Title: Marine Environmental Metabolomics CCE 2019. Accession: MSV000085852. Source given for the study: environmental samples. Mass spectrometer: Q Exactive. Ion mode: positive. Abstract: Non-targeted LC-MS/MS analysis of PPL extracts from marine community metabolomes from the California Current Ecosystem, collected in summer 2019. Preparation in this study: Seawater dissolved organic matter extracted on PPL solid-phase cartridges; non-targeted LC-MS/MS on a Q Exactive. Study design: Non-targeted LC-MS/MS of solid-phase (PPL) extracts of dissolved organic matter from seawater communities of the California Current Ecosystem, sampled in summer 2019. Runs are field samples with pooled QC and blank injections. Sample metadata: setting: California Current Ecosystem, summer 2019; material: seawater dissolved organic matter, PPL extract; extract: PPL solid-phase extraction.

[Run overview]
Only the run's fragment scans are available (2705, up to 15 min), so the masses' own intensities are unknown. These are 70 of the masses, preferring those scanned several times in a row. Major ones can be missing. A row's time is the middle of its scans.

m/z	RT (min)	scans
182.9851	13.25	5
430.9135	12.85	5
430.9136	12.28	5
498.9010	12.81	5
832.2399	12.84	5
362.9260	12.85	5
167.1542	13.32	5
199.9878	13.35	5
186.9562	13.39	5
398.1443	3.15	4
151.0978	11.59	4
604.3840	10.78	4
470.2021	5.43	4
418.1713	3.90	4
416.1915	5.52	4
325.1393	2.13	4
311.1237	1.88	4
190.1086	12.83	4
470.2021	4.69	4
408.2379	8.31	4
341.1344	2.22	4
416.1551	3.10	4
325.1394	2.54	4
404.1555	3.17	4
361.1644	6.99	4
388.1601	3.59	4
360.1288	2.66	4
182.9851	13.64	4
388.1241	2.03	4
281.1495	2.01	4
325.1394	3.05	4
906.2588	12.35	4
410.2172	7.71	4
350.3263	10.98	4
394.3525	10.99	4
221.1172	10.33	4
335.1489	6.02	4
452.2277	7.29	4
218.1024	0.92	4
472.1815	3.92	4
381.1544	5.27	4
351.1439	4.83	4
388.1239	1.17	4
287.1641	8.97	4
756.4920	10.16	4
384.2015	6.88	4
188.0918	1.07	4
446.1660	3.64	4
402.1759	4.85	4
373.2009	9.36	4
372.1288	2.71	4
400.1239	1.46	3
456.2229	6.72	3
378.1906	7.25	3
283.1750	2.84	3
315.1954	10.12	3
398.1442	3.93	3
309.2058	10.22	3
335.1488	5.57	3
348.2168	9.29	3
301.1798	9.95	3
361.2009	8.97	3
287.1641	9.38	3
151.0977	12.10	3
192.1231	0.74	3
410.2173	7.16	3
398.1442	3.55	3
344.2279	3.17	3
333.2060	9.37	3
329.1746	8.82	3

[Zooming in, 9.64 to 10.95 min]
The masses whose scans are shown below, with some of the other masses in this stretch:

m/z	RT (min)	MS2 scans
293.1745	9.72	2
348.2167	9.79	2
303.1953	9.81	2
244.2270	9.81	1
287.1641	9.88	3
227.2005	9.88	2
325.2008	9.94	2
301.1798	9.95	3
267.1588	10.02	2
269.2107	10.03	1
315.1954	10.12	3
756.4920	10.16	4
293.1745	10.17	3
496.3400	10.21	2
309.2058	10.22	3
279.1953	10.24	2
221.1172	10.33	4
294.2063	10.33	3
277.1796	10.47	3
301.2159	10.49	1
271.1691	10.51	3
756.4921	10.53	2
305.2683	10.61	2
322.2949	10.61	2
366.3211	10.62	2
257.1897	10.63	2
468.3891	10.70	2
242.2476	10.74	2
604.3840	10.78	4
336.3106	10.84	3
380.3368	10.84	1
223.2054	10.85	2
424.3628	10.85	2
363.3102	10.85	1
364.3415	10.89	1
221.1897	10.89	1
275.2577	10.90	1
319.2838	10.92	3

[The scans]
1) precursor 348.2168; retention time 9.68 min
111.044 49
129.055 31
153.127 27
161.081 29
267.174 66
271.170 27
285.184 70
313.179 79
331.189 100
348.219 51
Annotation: Ion C20H30NO4+, likely [M+NH4]+ of C20H26O4; structure open.
Peak formulas, by exact mass: 348.219 = C20H30NO4+ precursor | 271.170 = C18H23O2+ | 267.174 = C19H23O+ | 161.081 = C7H13O4+ | 153.127 = C10H17O+ | 129.055 = C6H9O3+ | 111.044 = C6H7O2+

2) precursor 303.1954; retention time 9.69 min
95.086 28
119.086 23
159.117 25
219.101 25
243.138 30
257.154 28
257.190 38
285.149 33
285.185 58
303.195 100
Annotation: The ion is C19H27O3+.
Peak formulas, by exact mass: 303.195 = C19H27O3+ precursor | 257.154 = C17H21O2+ | 243.138 = C16H19O2+ | 159.117 = C12H15+ | 119.086 = C9H11+ | 95.086 = C7H11+

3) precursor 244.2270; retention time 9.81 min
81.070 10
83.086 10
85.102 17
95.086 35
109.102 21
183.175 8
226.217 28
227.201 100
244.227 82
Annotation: Tentatively N-lauroylethanolamine, CCCCCCCCCCCC(=O)NCCO or a related isomer (C14H29NO2, [M+H]+).
Peak formulas, by exact mass: 244.227 = C14H30NO2+ precursor | 227.201 = C14H27O2+ | 226.217 = C14H28NO+ | 183.175 = C12H23O+ | 109.102 = C8H13+ | 95.086 = C7H11+ | 85.102 = C6H13+ | 83.086 = C6H11+ | 81.070 = C6H9+

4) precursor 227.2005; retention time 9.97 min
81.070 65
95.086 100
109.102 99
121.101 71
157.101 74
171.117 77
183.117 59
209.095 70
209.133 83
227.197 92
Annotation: Comes out with scan 3, and together they fit one molecule, C14H29NO2, as [M+H]+ there and [M+H-NH3]+ here. That would make the ion C14H27O2+.

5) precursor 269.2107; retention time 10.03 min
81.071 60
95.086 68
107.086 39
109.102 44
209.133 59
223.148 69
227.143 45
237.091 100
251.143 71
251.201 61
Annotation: Tentative composition C16H29O3+.

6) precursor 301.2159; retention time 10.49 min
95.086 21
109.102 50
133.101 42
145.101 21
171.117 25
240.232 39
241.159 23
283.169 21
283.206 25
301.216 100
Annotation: The ion is C20H29O2+.
Peak formulas, by exact mass: 301.216 = C20H29O2+ precursor | 283.206 = C20H27O+ | 241.159 = C17H21O+ | 171.117 = C13H15+ | 133.101 = C10H13+ | 109.102 = C8H13+ | 95.086 = C7H11+

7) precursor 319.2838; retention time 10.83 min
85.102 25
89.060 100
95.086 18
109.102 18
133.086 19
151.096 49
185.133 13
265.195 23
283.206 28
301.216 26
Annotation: Tentative composition C18H39O4+.
Candidates for C18H38O4 [M+H]+, with the chance of each: Triethylene Glycol Monododecyl Ether, CCCCCCCCCCCCOCCOCCOCCO: 0.18 | something else: 0.82
Peak formulas, by exact mass: 151.096 = C6H15O4+ | 109.102 = C8H13+ | 95.086 = C7H11+ | 85.102 = C6H13+

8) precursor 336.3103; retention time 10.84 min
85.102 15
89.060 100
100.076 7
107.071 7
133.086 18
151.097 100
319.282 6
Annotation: [M+NH4]+ of C18H38O4; probably Triethylene Glycol Monododecyl Ether, CCCCCCCCCCCCOCCOCCOCCO or a near isomer.
Peak formulas, by exact mass: 151.097 = C6H15O4+ | 107.071 = C4H11O3+ | 85.102 = C6H13+

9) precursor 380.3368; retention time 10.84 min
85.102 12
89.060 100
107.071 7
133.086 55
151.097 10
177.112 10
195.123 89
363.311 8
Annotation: Tentatively 3,6,9,12-Tetraoxatetracosan-1-ol, CCCCCCCCCCCCOCCOCCOCCOCCO or a related isomer (C20H42O5, [M+NH4]+).
Peak formulas, by exact mass: 363.311 = C20H43O5+ | 195.123 = C8H19O5+ | 151.097 = C6H15O4+ | 107.071 = C4H11O3+ | 85.102 = C6H13+

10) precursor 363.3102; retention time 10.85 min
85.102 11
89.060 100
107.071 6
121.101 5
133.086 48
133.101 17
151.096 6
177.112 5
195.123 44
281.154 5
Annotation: Appears at about the same time as scan 9, and the two masses fit one molecule, C20H42O5, as [M+NH4]+ there and [M+H]+ here. Tentatively 3,6,9,12-Tetraoxatetracosan-1-ol, CCCCCCCCCCCCOCCOCCOCCOCCO or a related isomer (C20H42O5, [M+H]+).
Candidates for C20H42O5 [M+H]+, with the chance of each: 3,6,9,12-Tetraoxatetracosan-1-ol, CCCCCCCCCCCCOCCOCCOCCOCCO: 0.29 | 2-[2-[2-[2-(3-methylundecoxy)ethoxy]ethoxy]ethoxy]ethanol, CCCCCCCCC(C)CCOCCOCCOCCOCCO: 0.03 | something else: 0.68
Peak formulas, by exact mass: 195.123 = C8H19O5+ | 151.096 = C6H15O4+ | 133.101 = C10H13+ | 121.101 = C9H13+ | 107.071 = C4H11O3+ | 85.102 = C6H13+

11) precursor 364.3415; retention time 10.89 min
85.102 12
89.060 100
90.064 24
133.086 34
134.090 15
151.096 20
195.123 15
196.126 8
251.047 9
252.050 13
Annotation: Tentatively 2-[2-(2-tetradecoxyethoxy)ethoxy]ethanol, CCCCCCCCCCCCCCOCCOCCOCCO or a related isomer (C20H42O4, [M+NH4]+). Class: Organooxygen compounds.
Peak formulas, by exact mass: 151.096 = C6H15O4+ | 85.102 = C6H13+

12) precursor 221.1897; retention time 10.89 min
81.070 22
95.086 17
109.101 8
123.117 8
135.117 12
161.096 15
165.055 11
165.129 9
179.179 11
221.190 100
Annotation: [M+H]+ of C15H24O; best candidate, uncertain: 2,6-di-tert-butyl-4-methylphenol, Cc1cc(C(C)(C)C)c(O)c(C(C)(C)C)c1. Class: Prenol lipids.
Candidates for C15H24O [M+H]+, with the chance of each: 2,6-di-tert-butyl-4-methylphenol, Cc1cc(C(C)(C)C)c(O)c(C(C)(C)C)c1: 0.58 | 3,7,11-trimethyldodeca-1,5,7,11-tetraen-3-ol, C=CC(C)(O)CC=CC(C)=CCCC(=C)C: 0.05 | 3-ethenyl-3,7-dimethyl-2-propan-2-ylideneoct-6-enal, C=CC(C)(CCC=C(C)C)C(C=O)=C(C)C: 0.03 | something else: 0.34
Peak formulas, by exact mass: 221.190 = C15H25O+ precursor | 179.179 = C13H23+ | 165.129 = C11H17O+ | 135.117 = C10H15+ | 123.117 = C9H15+ | 109.101 = C8H13+ | 95.086 = C7H11+ | 81.070 = C6H9+

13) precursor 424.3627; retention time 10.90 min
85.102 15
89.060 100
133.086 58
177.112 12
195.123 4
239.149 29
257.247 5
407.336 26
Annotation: [M+NH4]+ of C22H46O6; probably Laureth-5, CCCCCCCCCCCCOCCOCCOCCOCCOCCO or a near isomer.
Peak formulas, by exact mass: 239.149 = C10H23O6+ | 195.123 = C8H19O5+ | 85.102 = C6H13+

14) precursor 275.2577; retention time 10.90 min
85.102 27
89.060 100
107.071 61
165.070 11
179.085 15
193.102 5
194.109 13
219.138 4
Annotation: Tentatively 2-(2-dodecoxyethoxy)ethanol, CCCCCCCCCCCCOCCOCCO or a related isomer (C16H34O3, [M+H]+). Class: Organooxygen compounds.
Peak formulas, by exact mass: 107.071 = C4H11O3+ | 85.102 = C6H13+

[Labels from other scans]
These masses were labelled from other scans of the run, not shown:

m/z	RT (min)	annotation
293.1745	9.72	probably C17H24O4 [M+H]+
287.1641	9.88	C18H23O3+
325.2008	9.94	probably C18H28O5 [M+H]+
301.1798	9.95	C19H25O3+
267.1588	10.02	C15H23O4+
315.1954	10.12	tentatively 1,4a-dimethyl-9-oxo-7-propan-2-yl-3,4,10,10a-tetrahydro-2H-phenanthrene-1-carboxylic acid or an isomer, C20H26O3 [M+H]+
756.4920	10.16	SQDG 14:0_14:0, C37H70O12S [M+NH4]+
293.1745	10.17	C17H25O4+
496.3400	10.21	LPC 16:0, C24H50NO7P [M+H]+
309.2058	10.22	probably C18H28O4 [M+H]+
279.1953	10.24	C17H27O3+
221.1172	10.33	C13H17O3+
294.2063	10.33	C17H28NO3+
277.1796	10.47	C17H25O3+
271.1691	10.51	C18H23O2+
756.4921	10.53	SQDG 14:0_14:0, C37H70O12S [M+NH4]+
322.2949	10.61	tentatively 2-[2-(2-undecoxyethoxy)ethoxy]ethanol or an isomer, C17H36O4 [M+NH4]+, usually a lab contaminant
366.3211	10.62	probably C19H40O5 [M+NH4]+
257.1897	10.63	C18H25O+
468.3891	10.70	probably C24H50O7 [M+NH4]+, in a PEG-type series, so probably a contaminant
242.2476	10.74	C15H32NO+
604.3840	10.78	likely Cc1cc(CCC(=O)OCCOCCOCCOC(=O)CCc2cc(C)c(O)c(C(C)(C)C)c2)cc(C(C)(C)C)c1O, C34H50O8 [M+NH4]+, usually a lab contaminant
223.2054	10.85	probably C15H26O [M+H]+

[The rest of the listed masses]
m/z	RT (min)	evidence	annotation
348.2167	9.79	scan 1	probably C20H26O4 [M+NH4]+
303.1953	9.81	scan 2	C19H27O3+
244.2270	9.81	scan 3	tentatively N-lauroylethanolamine or an isomer, C14H29NO2 [M+H]+
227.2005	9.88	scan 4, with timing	probably [M+H-NH3]+ of the molecule that gives 244.2270 (tentatively N-lauroylethanolamine or an isomer)
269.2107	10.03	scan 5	tentatively C16H29O3+
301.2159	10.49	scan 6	C20H29O2+
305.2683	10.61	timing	probably [M+H]+ of the molecule that gives 322.2949 (tentatively 2-[2-(2-undecoxyethoxy)ethoxy]ethanol or an isomer), usually a lab contaminant
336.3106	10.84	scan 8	likely Triethylene Glycol Monododecyl Ether or an isomer, C18H38O4 [M+NH4]+, usually a lab contaminant
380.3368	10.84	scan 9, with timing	probably [M+NH4]+ of the molecule that gives 363.3102 (tentatively 3,6,9,12-Tetraoxatetracosan-1-ol or an isomer), usually a lab contaminant
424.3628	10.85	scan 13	likely Laureth-5 or an isomer, C22H46O6 [M+NH4]+, usually a lab contaminant
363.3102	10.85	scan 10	tentatively 3,6,9,12-Tetraoxatetracosan-1-ol or an isomer, C20H42O5 [M+H]+, usually a lab contaminant
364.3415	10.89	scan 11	tentatively 2-[2-(2-tetradecoxyethoxy)ethoxy]ethanol or an isomer, C20H42O4 [M+NH4]+, usually a lab contaminant
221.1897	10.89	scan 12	tentatively 2,6-di-tert-butyl-4-methylphenol, C15H24O [M+H]+, usually a lab contaminant
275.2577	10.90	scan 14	tentatively 2-(2-dodecoxyethoxy)ethanol or an isomer, C16H34O3 [M+H]+, usually a lab contaminant
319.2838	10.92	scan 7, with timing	probably [M+H]+ of the molecule that gives 336.3106 (likely Triethylene Glycol Monododecyl Ether or an isomer), usually a lab contaminant

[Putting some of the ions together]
- At 9.81 min, 2 masses probably come from one molecule, tentatively N-lauroylethanolamine or an isomer (C14H29NO2): 244.2270 [M+H]+ and 227.2005 [M+H-NH3]+.
- At 10.61 min, 2 masses probably come from one molecule, tentatively 2-[2-(2-undecoxyethoxy)ethoxy]ethanol or an isomer (C17H36O4), usually a lab contaminant: 322.2949 [M+NH4]+ and 305.2683 [M+H]+.
- At 10.84 min, 2 masses probably come from one molecule, likely Triethylene Glycol Monododecyl Ether or an isomer (C18H38O4), usually a lab contaminant: 336.3106 [M+NH4]+ and 319.2838 [M+H]+.
- At 10.85 min, 2 masses probably come from one molecule, tentatively 3,6,9,12-Tetraoxatetracosan-1-ol or an isomer (C20H42O5), usually a lab contaminant: 363.3102 [M+H]+ and 380.3368 [M+NH4]+.